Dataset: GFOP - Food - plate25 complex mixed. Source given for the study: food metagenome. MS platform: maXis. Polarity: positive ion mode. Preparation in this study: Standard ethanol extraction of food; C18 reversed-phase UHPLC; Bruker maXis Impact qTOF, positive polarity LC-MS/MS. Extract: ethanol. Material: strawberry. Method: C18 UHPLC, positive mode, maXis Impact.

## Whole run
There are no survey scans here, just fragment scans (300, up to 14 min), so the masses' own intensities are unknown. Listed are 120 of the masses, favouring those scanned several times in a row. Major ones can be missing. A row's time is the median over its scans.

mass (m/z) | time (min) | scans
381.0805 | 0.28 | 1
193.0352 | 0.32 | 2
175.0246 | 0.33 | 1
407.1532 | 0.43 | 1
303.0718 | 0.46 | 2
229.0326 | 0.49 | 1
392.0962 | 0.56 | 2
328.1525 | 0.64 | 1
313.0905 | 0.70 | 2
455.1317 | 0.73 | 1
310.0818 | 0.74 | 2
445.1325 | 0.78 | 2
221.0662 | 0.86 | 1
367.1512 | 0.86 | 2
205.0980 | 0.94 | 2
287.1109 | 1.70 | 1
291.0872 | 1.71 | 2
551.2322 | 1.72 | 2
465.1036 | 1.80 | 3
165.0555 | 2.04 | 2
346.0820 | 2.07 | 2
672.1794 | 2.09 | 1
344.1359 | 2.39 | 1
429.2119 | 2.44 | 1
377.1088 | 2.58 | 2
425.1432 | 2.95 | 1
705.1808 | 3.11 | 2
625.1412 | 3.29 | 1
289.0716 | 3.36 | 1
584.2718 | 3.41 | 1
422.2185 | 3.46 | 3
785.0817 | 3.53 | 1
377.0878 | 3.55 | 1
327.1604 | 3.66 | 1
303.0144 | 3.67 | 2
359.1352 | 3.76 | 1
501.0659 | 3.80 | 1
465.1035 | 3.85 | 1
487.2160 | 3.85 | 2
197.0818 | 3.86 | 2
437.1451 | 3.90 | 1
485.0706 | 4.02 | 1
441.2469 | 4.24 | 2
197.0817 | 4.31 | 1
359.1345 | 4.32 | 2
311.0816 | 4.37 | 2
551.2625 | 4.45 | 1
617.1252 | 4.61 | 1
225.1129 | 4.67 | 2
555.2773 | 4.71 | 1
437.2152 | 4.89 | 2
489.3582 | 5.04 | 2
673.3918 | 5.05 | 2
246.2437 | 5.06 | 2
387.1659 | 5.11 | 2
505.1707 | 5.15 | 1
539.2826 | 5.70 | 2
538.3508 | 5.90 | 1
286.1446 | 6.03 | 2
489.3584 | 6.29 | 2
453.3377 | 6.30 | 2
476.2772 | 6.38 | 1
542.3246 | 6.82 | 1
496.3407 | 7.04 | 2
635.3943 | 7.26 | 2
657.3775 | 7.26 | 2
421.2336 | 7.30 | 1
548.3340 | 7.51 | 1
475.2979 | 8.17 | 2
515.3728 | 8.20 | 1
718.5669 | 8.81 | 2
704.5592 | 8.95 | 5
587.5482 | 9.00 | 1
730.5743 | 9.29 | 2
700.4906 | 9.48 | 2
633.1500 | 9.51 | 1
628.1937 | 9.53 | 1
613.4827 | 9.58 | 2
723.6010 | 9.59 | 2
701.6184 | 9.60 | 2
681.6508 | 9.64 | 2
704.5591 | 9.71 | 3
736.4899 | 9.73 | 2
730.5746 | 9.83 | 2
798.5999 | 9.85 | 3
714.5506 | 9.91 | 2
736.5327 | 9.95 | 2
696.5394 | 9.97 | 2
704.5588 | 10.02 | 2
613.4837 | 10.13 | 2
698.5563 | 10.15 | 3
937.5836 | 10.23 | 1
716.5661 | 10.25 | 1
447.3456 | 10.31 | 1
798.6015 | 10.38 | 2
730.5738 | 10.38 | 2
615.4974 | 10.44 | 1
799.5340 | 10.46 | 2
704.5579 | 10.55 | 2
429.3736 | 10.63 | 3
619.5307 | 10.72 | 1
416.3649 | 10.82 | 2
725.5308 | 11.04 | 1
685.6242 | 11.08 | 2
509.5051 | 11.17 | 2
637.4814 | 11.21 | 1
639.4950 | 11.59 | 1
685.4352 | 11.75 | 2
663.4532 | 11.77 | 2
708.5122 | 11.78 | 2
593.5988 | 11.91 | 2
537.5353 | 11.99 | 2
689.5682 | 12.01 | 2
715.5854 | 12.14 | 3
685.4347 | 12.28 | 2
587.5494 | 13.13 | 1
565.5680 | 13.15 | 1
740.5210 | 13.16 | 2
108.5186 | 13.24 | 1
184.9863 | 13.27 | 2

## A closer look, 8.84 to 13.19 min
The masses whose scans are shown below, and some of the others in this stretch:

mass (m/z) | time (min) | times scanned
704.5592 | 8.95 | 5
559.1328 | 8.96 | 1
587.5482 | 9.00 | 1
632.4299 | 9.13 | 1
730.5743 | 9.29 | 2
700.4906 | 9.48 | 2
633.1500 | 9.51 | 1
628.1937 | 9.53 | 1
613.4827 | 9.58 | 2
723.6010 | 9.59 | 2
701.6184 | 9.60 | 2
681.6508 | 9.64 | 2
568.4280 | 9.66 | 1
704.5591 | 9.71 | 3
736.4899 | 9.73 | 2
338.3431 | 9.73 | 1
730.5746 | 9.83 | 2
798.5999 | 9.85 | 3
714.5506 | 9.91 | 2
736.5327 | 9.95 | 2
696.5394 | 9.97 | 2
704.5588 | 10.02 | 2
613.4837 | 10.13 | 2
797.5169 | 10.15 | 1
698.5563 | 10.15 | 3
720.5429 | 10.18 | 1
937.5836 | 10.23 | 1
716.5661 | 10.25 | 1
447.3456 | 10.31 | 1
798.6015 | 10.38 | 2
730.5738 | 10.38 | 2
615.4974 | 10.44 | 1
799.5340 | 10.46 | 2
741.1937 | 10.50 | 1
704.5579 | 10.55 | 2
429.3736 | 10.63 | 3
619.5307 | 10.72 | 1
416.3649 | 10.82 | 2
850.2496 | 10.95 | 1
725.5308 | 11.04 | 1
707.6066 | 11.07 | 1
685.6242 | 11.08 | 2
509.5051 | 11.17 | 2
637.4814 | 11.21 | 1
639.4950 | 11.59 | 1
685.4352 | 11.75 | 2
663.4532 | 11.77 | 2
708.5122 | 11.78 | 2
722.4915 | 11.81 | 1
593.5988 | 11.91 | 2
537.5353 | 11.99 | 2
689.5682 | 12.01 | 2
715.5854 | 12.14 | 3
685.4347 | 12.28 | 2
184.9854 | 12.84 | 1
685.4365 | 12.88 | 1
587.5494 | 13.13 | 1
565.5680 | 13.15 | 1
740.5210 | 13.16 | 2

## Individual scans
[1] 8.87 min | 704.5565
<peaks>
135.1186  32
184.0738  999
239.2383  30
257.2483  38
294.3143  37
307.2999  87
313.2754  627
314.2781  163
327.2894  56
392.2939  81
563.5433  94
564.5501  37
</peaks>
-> Composition C39H79NO7P+; not identified further. Estimated probability 1.00. Likely class: Glycerophospholipids.
Peak assignments:
- 563.5433 = C37H71O3+
- 392.2939 = C20H43NO4P+
- 327.2894 = C20H39O3+
- 313.2754 = C19H37O3+
- 307.2999 = C21H39O+
- 184.0738 = C5H15NO4P+

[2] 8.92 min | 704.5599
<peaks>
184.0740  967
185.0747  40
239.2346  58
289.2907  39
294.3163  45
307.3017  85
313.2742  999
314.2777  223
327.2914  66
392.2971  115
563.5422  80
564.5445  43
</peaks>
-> Composition C39H79NO7P+; not identified further. Estimated probability 1.00. Likely class: Glycerophospholipids.
Peak assignments:
- 563.5422 = C37H71O3+
- 392.2971 = C20H43NO4P+
- 327.2914 = C20H39O3+
- 313.2742 = C19H37O3+
- 307.3017 = C21H39O+
- 294.3163 = C20H40N+
- 184.0740 = C5H15NO4P+

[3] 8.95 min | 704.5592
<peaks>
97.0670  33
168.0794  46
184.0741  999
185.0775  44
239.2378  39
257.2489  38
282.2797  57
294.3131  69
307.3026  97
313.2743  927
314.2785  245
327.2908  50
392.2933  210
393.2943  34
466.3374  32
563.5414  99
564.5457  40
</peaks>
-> Composition C39H79NO7P+; not identified further. Estimated probability 1.00. Likely class: Glycerophospholipids.
Peak assignments:
- 563.5414 = C37H71O3+
- 392.2933 = C20H43NO4P+
- 327.2908 = C20H39O3+
- 313.2743 = C19H37O3+
- 307.3026 = C21H39O+
- 282.2797 = C18H36NO+
- 184.0741 = C5H15NO4P+
- 168.0794 = C5H15NO3P+

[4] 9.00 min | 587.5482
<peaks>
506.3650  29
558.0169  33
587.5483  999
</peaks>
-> Composition C36H72N2NaO2+; not identified further. This ion alone may not settle the call.

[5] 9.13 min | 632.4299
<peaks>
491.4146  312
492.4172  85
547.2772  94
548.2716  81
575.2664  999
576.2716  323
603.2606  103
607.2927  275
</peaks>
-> phosphatidylethanolamine; PE 28:2; C33H62NO8P; [M+H]+.
Peak assignments:
- 491.4146 = C31H55O4+

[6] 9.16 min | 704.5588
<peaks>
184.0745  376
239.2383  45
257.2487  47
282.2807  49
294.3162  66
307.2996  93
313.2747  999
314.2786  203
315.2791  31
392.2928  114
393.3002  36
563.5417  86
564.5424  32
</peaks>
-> Composition C39H79NO7P+; not identified further. Estimated probability 0.99. Likely class: Glycerophospholipids.
Peak assignments:
- 563.5417 = C37H71O3+
- 392.2928 = C20H43NO4P+
- 313.2747 = C19H37O3+
- 307.2996 = C21H39O+
- 294.3162 = C20H40N+
- 282.2807 = C18H36NO+
- 257.2487 = C16H33O2+
- 239.2383 = C16H31O+
- 184.0745 = C5H15NO4P+

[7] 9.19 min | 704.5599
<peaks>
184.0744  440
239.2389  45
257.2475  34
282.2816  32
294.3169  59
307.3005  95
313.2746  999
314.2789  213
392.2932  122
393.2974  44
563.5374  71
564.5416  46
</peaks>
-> Composition C39H79NO7P+; not identified further. Estimated probability 0.99. Likely class: Glycerophospholipids.
Peak assignments:
- 392.2932 = C20H43NO4P+
- 313.2746 = C19H37O3+
- 307.3005 = C21H39O+
- 294.3169 = C20H40N+
- 239.2389 = C16H31O+
- 184.0744 = C5H15NO4P+

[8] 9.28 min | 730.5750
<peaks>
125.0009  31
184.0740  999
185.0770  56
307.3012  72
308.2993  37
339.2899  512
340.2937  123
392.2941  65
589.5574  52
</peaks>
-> Composition C41H81NO7P+; not identified further. Estimated probability 0.91. Likely class: Glycerophospholipids.
Peak assignments:
- 589.5574 = C39H73O3+
- 392.2941 = C20H43NO4P+
- 339.2899 = C21H39O3+
- 307.3012 = C21H39O+
- 184.0740 = C5H15NO4P+

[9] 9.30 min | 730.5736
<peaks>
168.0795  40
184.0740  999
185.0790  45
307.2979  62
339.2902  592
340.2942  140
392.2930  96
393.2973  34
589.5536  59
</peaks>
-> Composition C41H81NO7P+; not identified further. Estimated probability 0.99. Likely class: Glycerophospholipids.
Peak assignments:
- 392.2930 = C20H43NO4P+
- 339.2902 = C21H39O3+
- 184.0740 = C5H15NO4P+

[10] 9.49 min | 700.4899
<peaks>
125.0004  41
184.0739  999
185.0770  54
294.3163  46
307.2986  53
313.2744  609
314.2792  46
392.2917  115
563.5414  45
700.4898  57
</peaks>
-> Level 3: PC 30:3 | C38H70NO8P | [M+H]+.
Peak assignments:
- 700.4898 = C38H71NO8P+ (precursor)
- 563.5414 = C37H71O3+
- 313.2744 = C19H37O3+
- 294.3163 = C20H40N+
- 184.0739 = C5H15NO4P+
- 125.0004 = C2H6O4P+

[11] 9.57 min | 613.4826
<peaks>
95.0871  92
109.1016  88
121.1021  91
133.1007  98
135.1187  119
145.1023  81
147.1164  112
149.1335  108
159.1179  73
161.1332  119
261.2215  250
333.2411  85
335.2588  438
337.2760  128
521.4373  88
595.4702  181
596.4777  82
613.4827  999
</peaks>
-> C39H65O5+; most likely C39H64O5 as [M+H]+. No structure assigned. Estimated probability 0.95. Likely class: Glycerolipids.
Peak assignments:
- 613.4827 = C39H65O5+ (precursor)
- 521.4373 = C36H57O2+ (loss of C3H8O3)
- 337.2760 = C21H37O3+
- 335.2588 = C21H35O3+
- 261.2215 = C18H29O+
- 161.1332 = C12H17+
- 159.1179 = C12H15+
- 149.1335 = C11H17+
- 145.1023 = C11H13+
- 121.1021 = C9H13+
- 109.1016 = C8H13+
- 95.0871 = C7H11+

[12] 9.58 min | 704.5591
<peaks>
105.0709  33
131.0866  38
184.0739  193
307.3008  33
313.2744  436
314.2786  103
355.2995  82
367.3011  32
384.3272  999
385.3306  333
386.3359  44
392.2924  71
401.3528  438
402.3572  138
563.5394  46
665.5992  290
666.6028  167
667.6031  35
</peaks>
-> Probably PE O-34:1, C39H78NO7P, as [M+H]+. Estimated probability 0.76.
Peak assignments:
- 563.5394 = C37H71O3+
- 392.2924 = C20H43NO4P+
- 384.3272 = C26H42NO+
- 355.2995 = C25H39O+
- 313.2744 = C19H37O3+
- 184.0739 = C5H15NO4P+

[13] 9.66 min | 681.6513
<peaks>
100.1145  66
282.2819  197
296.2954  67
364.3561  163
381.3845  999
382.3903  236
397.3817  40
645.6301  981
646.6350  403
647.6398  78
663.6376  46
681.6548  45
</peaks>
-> Tentatively CCCCCCC(O)CCCCCCCCCCC(=O)NCCCCCCNC(=O)CCCCCCCCCCC(O)CCCCCC or a related isomer (C42H84N2O4, [M+H]+). Estimated probability 0.51. Likely class: Fatty Acyls.
Peak assignments:
- 681.6548 = C42H85N2O4+ (precursor)
- 645.6301 = C42H81N2O2+ (loss of 2 H2O)
- 397.3817 = C24H49N2O2+
- 381.3845 = C24H49N2O+
- 296.2954 = C19H38NO+
- 282.2819 = C18H36NO+

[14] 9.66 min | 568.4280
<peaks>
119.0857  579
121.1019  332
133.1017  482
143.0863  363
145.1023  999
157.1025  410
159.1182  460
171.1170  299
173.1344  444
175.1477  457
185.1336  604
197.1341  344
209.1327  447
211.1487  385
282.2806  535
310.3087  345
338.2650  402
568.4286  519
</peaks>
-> By mass alone: 173.1344 C13H17+, 159.1182 C12H15+, 157.1025 C12H13+, 145.1023 C11H13+, 143.0863 C11H11+, 133.1017 C10H13+, 121.1019 C9H13+, 119.0857 C9H11+. Formula: undetermined. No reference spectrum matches.

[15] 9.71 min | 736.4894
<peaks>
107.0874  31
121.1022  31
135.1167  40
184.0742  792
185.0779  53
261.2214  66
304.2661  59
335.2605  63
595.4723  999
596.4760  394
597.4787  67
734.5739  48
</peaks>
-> Composition C41H71NO8P+; not identified further. Estimated probability 1.00. Likely class: Glycerophospholipids.
Peak assignments:
- 335.2605 = C21H35O3+
- 304.2661 = C20H34NO+
- 261.2214 = C18H29O+
- 184.0742 = C5H15NO4P+

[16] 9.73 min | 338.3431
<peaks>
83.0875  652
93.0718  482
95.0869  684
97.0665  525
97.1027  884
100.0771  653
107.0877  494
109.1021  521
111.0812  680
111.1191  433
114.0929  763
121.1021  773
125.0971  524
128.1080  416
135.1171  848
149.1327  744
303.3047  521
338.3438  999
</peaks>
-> A weak lead: FA 22:1 amide, C22H43NO, [M+H]+. Estimated probability 0.51.
Peak assignments:
- 338.3438 = C22H44NO+ (precursor)
- 303.3047 = C22H39+ (loss of H2O + NH3)
- 149.1327 = C11H17+
- 135.1171 = C10H15+
- 128.1080 = C7H14NO+
- 125.0971 = C8H13O+
- 121.1021 = C9H13+
- 114.0929 = C6H12NO+
- 111.0812 = C7H11O+
- 109.1021 = C8H13+
- 100.0771 = C5H10NO+
- 97.1027 = C7H13+
- 95.0869 = C7H11+

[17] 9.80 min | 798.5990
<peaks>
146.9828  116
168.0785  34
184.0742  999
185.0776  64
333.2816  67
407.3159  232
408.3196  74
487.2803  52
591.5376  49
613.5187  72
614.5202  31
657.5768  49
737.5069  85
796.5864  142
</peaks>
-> Best ion formula, uncertain: C45H85NO8P+.
Peak assignments:
- 613.5187 = C40H69O4+
- 591.5376 = C38H71O4+
- 407.3159 = C25H43O4+
- 333.2816 = C22H37O2+
- 184.0742 = C5H15NO4P+

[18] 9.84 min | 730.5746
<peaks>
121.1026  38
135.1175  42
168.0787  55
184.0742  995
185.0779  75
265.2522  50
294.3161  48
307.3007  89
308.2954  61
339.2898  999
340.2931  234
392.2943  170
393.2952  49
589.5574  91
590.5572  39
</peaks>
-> Composition C41H81NO7P+; not identified further. Estimated probability 0.99. Likely class: Glycerophospholipids.
Peak assignments:
- 589.5574 = C39H73O3+
- 392.2943 = C20H43NO4P+
- 339.2898 = C21H39O3+
- 308.2954 = C20H38NO+
- 307.3007 = C21H39O+
- 294.3161 = C20H40N+
- 184.0742 = C5H15NO4P+
- 168.0787 = C5H15NO3P+
- 135.1175 = C10H15+

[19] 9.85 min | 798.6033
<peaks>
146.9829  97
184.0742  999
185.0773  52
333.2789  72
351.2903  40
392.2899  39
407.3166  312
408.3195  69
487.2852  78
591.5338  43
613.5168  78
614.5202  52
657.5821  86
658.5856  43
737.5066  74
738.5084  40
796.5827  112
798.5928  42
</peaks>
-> Best ion formula, uncertain: C45H85NO8P+. Estimated probability 0.86. Likely class: Glycerophospholipids.
Peak assignments:
- 657.5821 = C43H77O4+
- 614.5202 = C39H68NO4+
- 487.2852 = C25H44O7P+
- 407.3166 = C25H43O4+
- 333.2789 = C22H37O2+
- 184.0742 = C5H15NO4P+

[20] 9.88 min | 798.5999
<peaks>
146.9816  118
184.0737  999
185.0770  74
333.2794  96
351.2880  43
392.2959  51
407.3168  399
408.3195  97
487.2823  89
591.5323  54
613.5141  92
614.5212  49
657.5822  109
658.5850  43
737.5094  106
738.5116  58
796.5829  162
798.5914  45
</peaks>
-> Best ion formula, uncertain: C45H85NO8P+. Estimated probability 0.86. Likely class: Glycerophospholipids.
Peak assignments:
- 657.5822 = C43H77O4+
- 487.2823 = C25H44O7P+
- 407.3168 = C25H43O4+
- 333.2794 = C22H37O2+
- 184.0737 = C5H15NO4P+

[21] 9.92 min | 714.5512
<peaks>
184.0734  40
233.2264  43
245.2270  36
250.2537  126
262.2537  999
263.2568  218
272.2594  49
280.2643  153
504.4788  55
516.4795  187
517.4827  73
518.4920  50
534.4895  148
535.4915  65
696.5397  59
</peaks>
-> A weak lead: HexCer 34:2;O3, C40H75NO9, [M+H]+. Estimated probability 0.53.
Peak assignments:
- 534.4895 = C34H64NO3+
- 516.4795 = C34H62NO2+
- 504.4788 = C33H62NO2+
- 280.2643 = C18H34NO+
- 272.2594 = C16H34NO2+
- 262.2537 = C18H32N+
- 250.2537 = C17H32N+
- 233.2264 = C17H29+

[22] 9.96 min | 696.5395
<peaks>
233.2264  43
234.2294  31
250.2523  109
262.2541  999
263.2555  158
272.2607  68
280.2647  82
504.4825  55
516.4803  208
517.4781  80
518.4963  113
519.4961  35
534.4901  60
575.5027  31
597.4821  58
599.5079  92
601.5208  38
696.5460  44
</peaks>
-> Elutes with scan 21, and together they fit one molecule, C40H75NO9, as [M+H]+ there and [M+H-H2O]+ here. That would make the ion C40H74NO8+.
Peak assignments:
- 696.5460 = C40H74NO8+ (precursor)
- 599.5079 = C39H67O4+
- 534.4901 = C34H64NO3+
- 518.4963 = C34H64NO2+
- 517.4781 = C38H61+
- 516.4803 = C34H62NO2+
- 504.4825 = C33H62NO2+
- 280.2647 = C18H34NO+
- 272.2607 = C16H34NO2+
- 262.2541 = C18H32N+
- 233.2264 = C17H29+

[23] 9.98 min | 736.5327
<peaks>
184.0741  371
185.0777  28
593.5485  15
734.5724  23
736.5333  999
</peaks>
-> Elutes with scan 21, and together they fit one molecule, C40H75NO9, as [M+H]+ there and [M+Na]+ here. From this scan alone: ether phosphatidylcholine; PC O-34:6; C42H74NO7P; [M+H]+.
Peak assignments:
- 736.5333 = C42H75NO7P+ (precursor)
- 184.0741 = C5H15NO4P+

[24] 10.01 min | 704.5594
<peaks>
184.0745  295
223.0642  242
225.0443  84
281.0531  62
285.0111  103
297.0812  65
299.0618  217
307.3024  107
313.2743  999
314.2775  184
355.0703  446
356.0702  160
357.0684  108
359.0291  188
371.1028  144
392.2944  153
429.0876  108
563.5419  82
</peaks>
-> Composition C39H79NO7P+; not identified further.

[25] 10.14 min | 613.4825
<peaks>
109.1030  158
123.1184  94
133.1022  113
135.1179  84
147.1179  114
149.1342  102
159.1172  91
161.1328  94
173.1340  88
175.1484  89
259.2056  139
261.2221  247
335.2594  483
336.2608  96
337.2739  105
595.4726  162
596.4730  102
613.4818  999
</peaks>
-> C39H65O5+; most likely C39H64O5 as [M+H]+. No structure assigned. Estimated probability 0.94. Likely class: Glycerolipids.
Peak assignments:
- 613.4818 = C39H65O5+ (precursor)
- 595.4726 = C39H63O4+ (loss of H2O)
- 337.2739 = C21H37O3+
- 335.2594 = C21H35O3+
- 261.2221 = C18H29O+
- 259.2056 = C18H27O+
- 175.1484 = C13H19+
- 173.1340 = C13H17+
- 161.1328 = C12H17+
- 159.1172 = C12H15+
- 149.1342 = C11H17+
- 147.1179 = C11H15+
- 135.1179 = C10H15+
- 133.1022 = C10H13+
- 123.1184 = C9H15+

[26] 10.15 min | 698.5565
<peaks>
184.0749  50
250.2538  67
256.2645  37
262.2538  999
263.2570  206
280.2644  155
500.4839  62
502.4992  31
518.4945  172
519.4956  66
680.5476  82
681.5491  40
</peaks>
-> C40H76NO8+; most likely C40H75NO8 as [M+H]+. No structure assigned. Estimated probability 0.99. Likely class: Sphingolipids.
Peak assignments:
- 680.5476 = C40H74NO7+ (loss of H2O)
- 518.4945 = C34H64NO2+
- 500.4839 = C34H62NO+
- 280.2644 = C18H34NO+
- 262.2538 = C18H32N+
- 250.2538 = C17H32N+

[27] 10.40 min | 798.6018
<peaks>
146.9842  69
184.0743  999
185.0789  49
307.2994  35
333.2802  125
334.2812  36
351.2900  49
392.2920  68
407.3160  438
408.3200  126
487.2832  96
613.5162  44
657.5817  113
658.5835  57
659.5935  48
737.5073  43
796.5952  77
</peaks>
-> Best ion formula, uncertain: C45H85NO8P+. Estimated probability 0.87. Likely class: Glycerophospholipids.
Peak assignments:
- 658.5835 = C42H76NO4+
- 657.5817 = C43H77O4+
- 487.2832 = C25H44O7P+
- 407.3160 = C25H43O4+
- 351.2900 = C22H39O3+
- 333.2802 = C22H37O2+
- 184.0743 = C5H15NO4P+
- 146.9842 = C4H4O4P+

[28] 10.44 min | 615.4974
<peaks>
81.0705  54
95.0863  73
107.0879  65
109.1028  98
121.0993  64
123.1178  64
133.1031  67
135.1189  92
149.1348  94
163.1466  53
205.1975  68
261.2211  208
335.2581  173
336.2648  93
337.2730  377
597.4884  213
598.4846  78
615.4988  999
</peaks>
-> Composition C39H67O5+; not identified further. Estimated probability 1.00. Likely class: Glycerolipids.
Peak assignments:
- 615.4988 = C39H67O5+ (precursor)
- 597.4884 = C39H65O4+ (loss of H2O)
- 335.2581 = C21H35O3+
- 261.2211 = C18H29O+
- 205.1975 = C15H25+
- 123.1178 = C9H15+
- 109.1028 = C8H13+
- 95.0863 = C7H11+
- 81.0705 = C6H9+

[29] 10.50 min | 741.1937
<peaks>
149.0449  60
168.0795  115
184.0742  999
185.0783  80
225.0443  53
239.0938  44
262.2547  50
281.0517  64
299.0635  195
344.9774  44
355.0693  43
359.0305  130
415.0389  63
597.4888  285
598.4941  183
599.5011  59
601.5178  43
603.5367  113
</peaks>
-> Reads as siloxane background ion. A better scan would help confirm this. Estimated probability 0.93.

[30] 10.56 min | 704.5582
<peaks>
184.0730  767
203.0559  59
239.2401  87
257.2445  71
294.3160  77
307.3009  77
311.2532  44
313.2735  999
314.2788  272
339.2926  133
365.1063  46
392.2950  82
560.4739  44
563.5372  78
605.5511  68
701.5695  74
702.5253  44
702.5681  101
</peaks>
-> Composition C39H79NO7P+; not identified further. Estimated probability 1.00. Likely class: Glycerophospholipids.
Peak assignments:
- 605.5511 = C39H73O4+
- 392.2950 = C20H43NO4P+
- 339.2926 = C21H39O3+
- 313.2735 = C19H37O3+
- 307.3009 = C21H39O+
- 294.3160 = C20H40N+

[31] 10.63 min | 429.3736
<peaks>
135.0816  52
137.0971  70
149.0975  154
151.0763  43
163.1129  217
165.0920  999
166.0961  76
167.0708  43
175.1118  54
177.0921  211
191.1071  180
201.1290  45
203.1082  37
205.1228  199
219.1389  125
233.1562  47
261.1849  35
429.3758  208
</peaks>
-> C29H49O2+; most likely C29H48O2 as [M+H]+. No structure assigned. Estimated probability 0.72. Likely class: Prenol lipids.
Peak assignments:
- 429.3758 = C29H49O2+ (precursor)
- 233.1562 = C15H21O2+
- 219.1389 = C14H19O2+
- 205.1228 = C13H17O2+
- 201.1290 = C14H17O+
- 191.1071 = C12H15O2+
- 177.0921 = C11H13O2+
- 175.1118 = C12H15O+
- 165.0920 = C10H13O2+
- 163.1129 = C11H15O+
- 151.0763 = C9H11O2+
- 149.0975 = C10H13O+
- 137.0971 = C9H13O+
- 135.0816 = C9H11O+

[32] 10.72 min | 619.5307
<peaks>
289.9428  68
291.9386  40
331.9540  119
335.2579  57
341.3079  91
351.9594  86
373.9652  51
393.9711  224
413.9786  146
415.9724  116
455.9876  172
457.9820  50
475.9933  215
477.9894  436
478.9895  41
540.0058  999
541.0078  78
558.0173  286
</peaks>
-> Best ion formula, uncertain: C39H71O5+. Much of the strong signal is not assigned to this ion.

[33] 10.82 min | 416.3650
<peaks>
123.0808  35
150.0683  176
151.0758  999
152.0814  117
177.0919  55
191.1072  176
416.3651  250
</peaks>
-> Ranked ion formulas (unconfirmed): C26H46N3O+ 0.55. The first would be C26H45N3O as [M+H]+. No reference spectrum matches.

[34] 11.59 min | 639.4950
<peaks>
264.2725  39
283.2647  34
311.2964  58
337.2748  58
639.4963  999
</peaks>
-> Best ion formula, uncertain: C39H68NaO5+.
Peak assignments:
- 639.4963 = C39H68NaO5+ (precursor)
- 311.2964 = C20H39O2+
- 283.2647 = C18H35O2+

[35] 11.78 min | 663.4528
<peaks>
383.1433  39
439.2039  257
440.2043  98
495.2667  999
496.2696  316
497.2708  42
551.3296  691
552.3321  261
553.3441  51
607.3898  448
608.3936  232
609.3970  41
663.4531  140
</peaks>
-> Putatively Tris(2,4-di-tert-butylphenyl)phosphate (C42H63O4P, [M+H]+): CC(C)(C)c1ccc(OP(=O)(Oc2ccc(C(C)(C)C)cc2C(C)(C)C)Oc2ccc(C(C)(C)C)cc2C(C)(C)C)c(C(C)(C)C)c1. Belongs to Organic phosphoric acids and derivatives.
Peak assignments:
- 663.4531 = C42H64O4P+ (precursor)
- 551.3296 = C34H48O4P+
- 495.2667 = C30H40O4P+
- 439.2039 = C26H32O4P+
- 383.1433 = C22H24O4P+

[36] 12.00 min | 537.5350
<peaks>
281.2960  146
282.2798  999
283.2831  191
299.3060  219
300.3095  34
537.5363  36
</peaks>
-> Tentatively N-[2-(hexadecanoylamino)ethyl]hexadecanamide, CCCCCCCCCCCCCCCC(=O)NCCNC(=O)CCCCCCCCCCCCCCC or a related isomer (C34H68N2O2, [M+H]+). Estimated probability 0.68. Likely class: Fatty Acyls.
Peak assignments:
- 537.5363 = C34H69N2O2+ (precursor)
- 299.3060 = C18H39N2O+
- 282.2798 = C18H36NO+
- 281.2960 = C18H37N2+

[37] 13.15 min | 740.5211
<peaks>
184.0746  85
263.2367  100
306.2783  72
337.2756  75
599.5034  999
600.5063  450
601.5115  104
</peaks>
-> Composition C41H75NO8P+; not identified further. Estimated probability 1.00. Likely class: Glycerophospholipids.
Peak assignments:
- 599.5034 = C39H67O4+
- 337.2756 = C21H37O3+
- 184.0746 = C5H15NO4P+

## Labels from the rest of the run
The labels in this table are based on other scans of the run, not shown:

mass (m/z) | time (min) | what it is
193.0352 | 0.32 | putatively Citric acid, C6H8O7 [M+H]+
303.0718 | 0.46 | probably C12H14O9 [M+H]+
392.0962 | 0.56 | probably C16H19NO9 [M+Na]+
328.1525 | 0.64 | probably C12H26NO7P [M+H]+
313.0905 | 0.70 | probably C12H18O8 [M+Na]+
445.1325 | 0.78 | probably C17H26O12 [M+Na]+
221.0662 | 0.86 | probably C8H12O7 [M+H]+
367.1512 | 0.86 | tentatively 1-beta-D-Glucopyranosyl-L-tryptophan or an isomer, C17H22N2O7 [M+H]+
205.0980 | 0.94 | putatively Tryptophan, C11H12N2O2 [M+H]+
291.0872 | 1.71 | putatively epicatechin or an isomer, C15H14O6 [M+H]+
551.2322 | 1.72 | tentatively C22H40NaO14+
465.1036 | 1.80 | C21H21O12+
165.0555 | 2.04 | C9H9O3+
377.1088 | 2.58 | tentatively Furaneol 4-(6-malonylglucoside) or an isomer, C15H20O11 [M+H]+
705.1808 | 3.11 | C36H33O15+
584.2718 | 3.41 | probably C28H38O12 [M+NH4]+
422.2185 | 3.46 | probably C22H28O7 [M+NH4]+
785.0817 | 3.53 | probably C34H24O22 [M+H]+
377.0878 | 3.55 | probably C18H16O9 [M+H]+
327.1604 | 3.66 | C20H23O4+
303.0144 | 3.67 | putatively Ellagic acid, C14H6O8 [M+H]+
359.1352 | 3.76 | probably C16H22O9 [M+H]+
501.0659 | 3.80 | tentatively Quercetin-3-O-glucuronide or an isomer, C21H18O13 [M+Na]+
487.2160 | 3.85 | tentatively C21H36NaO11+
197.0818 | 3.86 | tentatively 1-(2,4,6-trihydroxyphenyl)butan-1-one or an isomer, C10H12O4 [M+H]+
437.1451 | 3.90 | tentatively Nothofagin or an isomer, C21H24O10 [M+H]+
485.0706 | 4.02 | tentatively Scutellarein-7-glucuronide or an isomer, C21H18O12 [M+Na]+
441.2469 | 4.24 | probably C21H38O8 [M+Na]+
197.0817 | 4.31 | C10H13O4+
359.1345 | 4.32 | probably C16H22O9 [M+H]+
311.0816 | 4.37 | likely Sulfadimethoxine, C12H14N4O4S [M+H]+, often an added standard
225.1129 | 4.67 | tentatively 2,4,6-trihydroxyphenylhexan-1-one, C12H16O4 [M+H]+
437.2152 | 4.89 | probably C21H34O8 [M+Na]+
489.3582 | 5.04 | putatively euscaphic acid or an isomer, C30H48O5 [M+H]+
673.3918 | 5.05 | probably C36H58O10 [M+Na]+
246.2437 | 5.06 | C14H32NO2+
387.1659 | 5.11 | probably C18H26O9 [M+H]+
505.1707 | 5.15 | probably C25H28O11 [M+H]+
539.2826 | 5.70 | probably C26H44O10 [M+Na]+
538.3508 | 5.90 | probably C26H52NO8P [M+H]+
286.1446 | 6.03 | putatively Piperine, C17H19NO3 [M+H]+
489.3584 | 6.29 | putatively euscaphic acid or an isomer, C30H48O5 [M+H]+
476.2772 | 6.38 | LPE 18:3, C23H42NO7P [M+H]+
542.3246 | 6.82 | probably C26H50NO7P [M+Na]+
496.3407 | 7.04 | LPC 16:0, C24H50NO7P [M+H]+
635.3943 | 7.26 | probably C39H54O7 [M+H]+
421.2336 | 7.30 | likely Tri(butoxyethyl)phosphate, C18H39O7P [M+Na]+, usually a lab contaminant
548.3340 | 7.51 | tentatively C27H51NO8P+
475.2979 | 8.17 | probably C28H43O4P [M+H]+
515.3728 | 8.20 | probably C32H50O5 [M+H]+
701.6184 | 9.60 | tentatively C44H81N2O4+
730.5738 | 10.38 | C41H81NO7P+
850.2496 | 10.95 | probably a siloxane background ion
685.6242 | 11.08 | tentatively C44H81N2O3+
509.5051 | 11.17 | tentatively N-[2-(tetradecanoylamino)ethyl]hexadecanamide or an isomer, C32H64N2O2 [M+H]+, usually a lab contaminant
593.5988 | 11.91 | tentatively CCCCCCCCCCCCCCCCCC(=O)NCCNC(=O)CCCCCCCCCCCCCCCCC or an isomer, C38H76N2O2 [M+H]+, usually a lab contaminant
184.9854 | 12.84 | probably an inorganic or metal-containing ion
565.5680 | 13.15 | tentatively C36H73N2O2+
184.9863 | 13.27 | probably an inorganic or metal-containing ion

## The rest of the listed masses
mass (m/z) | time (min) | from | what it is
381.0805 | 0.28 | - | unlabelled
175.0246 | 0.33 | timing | probably [M+H-H2O]+ of the molecule that gives 193.0352 (putatively Citric acid)
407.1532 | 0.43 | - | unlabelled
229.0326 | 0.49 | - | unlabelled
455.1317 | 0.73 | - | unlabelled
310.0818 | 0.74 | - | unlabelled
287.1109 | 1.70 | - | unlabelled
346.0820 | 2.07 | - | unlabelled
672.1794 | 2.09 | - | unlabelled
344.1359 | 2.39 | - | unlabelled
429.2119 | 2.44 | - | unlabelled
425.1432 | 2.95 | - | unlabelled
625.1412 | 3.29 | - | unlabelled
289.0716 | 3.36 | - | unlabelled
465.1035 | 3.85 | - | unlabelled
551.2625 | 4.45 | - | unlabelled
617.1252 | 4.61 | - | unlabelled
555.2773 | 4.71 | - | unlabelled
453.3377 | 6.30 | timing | probably [M+H-2H2O]+ of the molecule that gives 489.3584 (putatively euscaphic acid or an isomer)
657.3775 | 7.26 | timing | probably [M+Na]+ of the molecule that gives 635.3943 (C39H54O7)
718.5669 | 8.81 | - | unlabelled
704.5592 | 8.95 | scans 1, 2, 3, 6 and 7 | C39H79NO7P+
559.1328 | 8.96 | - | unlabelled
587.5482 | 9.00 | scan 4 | probably C36H72N2NaO2+
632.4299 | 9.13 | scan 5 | PE 28:2, C33H62NO8P [M+H]+
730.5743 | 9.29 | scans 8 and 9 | C41H81NO7P+
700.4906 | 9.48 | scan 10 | PC 30:3, C38H70NO8P [M+H]+
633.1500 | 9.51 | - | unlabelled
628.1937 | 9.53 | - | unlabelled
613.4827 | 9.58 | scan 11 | probably C39H64O5 [M+H]+
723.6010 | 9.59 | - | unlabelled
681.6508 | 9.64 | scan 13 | tentatively CCCCCCC(O)CCCCCCCCCCC(=O)NCCCCCCNC(=O)CCCCCCCCCCC(O)CCCCCC or an isomer, C42H84N2O4 [M+H]+, usually a lab contaminant
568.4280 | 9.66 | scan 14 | unlabelled
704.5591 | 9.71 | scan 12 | likely PE O-34:1, C39H78NO7P [M+H]+
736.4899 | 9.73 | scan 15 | C41H71NO8P+
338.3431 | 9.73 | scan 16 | tentatively FA 22:1 amide, C22H43NO [M+H]+, usually a lab contaminant
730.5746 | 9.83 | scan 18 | C41H81NO7P+
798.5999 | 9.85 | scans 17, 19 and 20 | tentatively C45H85NO8P+
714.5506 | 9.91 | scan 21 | tentatively HexCer 34:2;O3, C40H75NO9 [M+H]+
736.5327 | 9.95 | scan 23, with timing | PC O-34:6, C42H74NO7P [M+H]+, though it may just be [M+Na]+ of the molecule that gives 714.5506 (tentatively HexCer 34:2;O3)
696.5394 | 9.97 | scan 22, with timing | probably [M+H-H2O]+ of the molecule that gives 714.5506 (tentatively HexCer 34:2;O3)
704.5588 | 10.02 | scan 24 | probably C39H79NO7P+
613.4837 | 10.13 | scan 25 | probably C39H64O5 [M+H]+
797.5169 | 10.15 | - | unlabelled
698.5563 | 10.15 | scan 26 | probably C40H75NO8 [M+H]+
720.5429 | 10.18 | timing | probably [M+Na]+ of the molecule that gives 698.5563 (C40H75NO8)
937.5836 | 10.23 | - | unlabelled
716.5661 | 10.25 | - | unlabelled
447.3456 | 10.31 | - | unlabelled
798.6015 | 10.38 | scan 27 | tentatively C45H85NO8P+
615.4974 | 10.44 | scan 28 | C39H67O5+
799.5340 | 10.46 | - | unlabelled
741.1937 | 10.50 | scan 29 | probably a siloxane background ion
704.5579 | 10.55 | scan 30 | C39H79NO7P+
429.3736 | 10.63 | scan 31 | probably C29H48O2 [M+H]+
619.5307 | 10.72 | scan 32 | tentatively C39H71O5+ (the spectrum may be mixed)
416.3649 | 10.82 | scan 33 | unlabelled
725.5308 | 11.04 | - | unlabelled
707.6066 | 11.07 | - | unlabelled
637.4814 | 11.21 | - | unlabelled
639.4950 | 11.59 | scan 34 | tentatively C39H68NaO5+
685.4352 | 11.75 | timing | probably [M+Na]+ of the molecule that gives 663.4532 (putatively Tris(2,4-di-tert-butylphenyl)phosphate), usually a lab contaminant
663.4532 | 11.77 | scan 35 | putatively Tris(2,4-di-tert-butylphenyl)phosphate, C42H63O4P [M+H]+, usually a lab contaminant
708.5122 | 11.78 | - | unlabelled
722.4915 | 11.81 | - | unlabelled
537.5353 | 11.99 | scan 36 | tentatively N-[2-(hexadecanoylamino)ethyl]hexadecanamide or an isomer, C34H68N2O2 [M+H]+, usually a lab contaminant
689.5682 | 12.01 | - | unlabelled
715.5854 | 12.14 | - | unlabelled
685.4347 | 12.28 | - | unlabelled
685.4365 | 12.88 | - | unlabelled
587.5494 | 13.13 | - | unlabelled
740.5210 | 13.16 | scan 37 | C41H75NO8P+
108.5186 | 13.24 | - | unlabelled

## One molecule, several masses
- At 0.32 min, 2 masses probably come from one molecule, putatively Citric acid (C6H8O7): 193.0352 [M+H]+ and 175.0246 [M+H-H2O]+.
- At 6.29 min, 2 masses probably come from one molecule, putatively euscaphic acid or an isomer (C30H48O5): 489.3584 [M+H]+ and 453.3377 [M+H-2H2O]+.
- At 7.26 min, 2 masses probably come from one molecule, C39H54O7: 635.3943 [M+H]+ and 657.3775 [M+Na]+.
- At 9.91 min, 2 masses probably come from one molecule, tentatively HexCer 34:2;O3 (C40H75NO9): 714.5506 [M+H]+ and 696.5394 [M+H-H2O]+.
- At 10.15 min, 2 masses probably come from one molecule, C40H75NO8: 698.5563 [M+H]+ and 720.5429 [M+Na]+.
- At 11.77 min, 2 masses probably come from one molecule, putatively Tris(2,4-di-tert-butylphenyl)phosphate (C42H63O4P), usually a lab contaminant: 663.4532 [M+H]+ and 685.4352 [M+Na]+.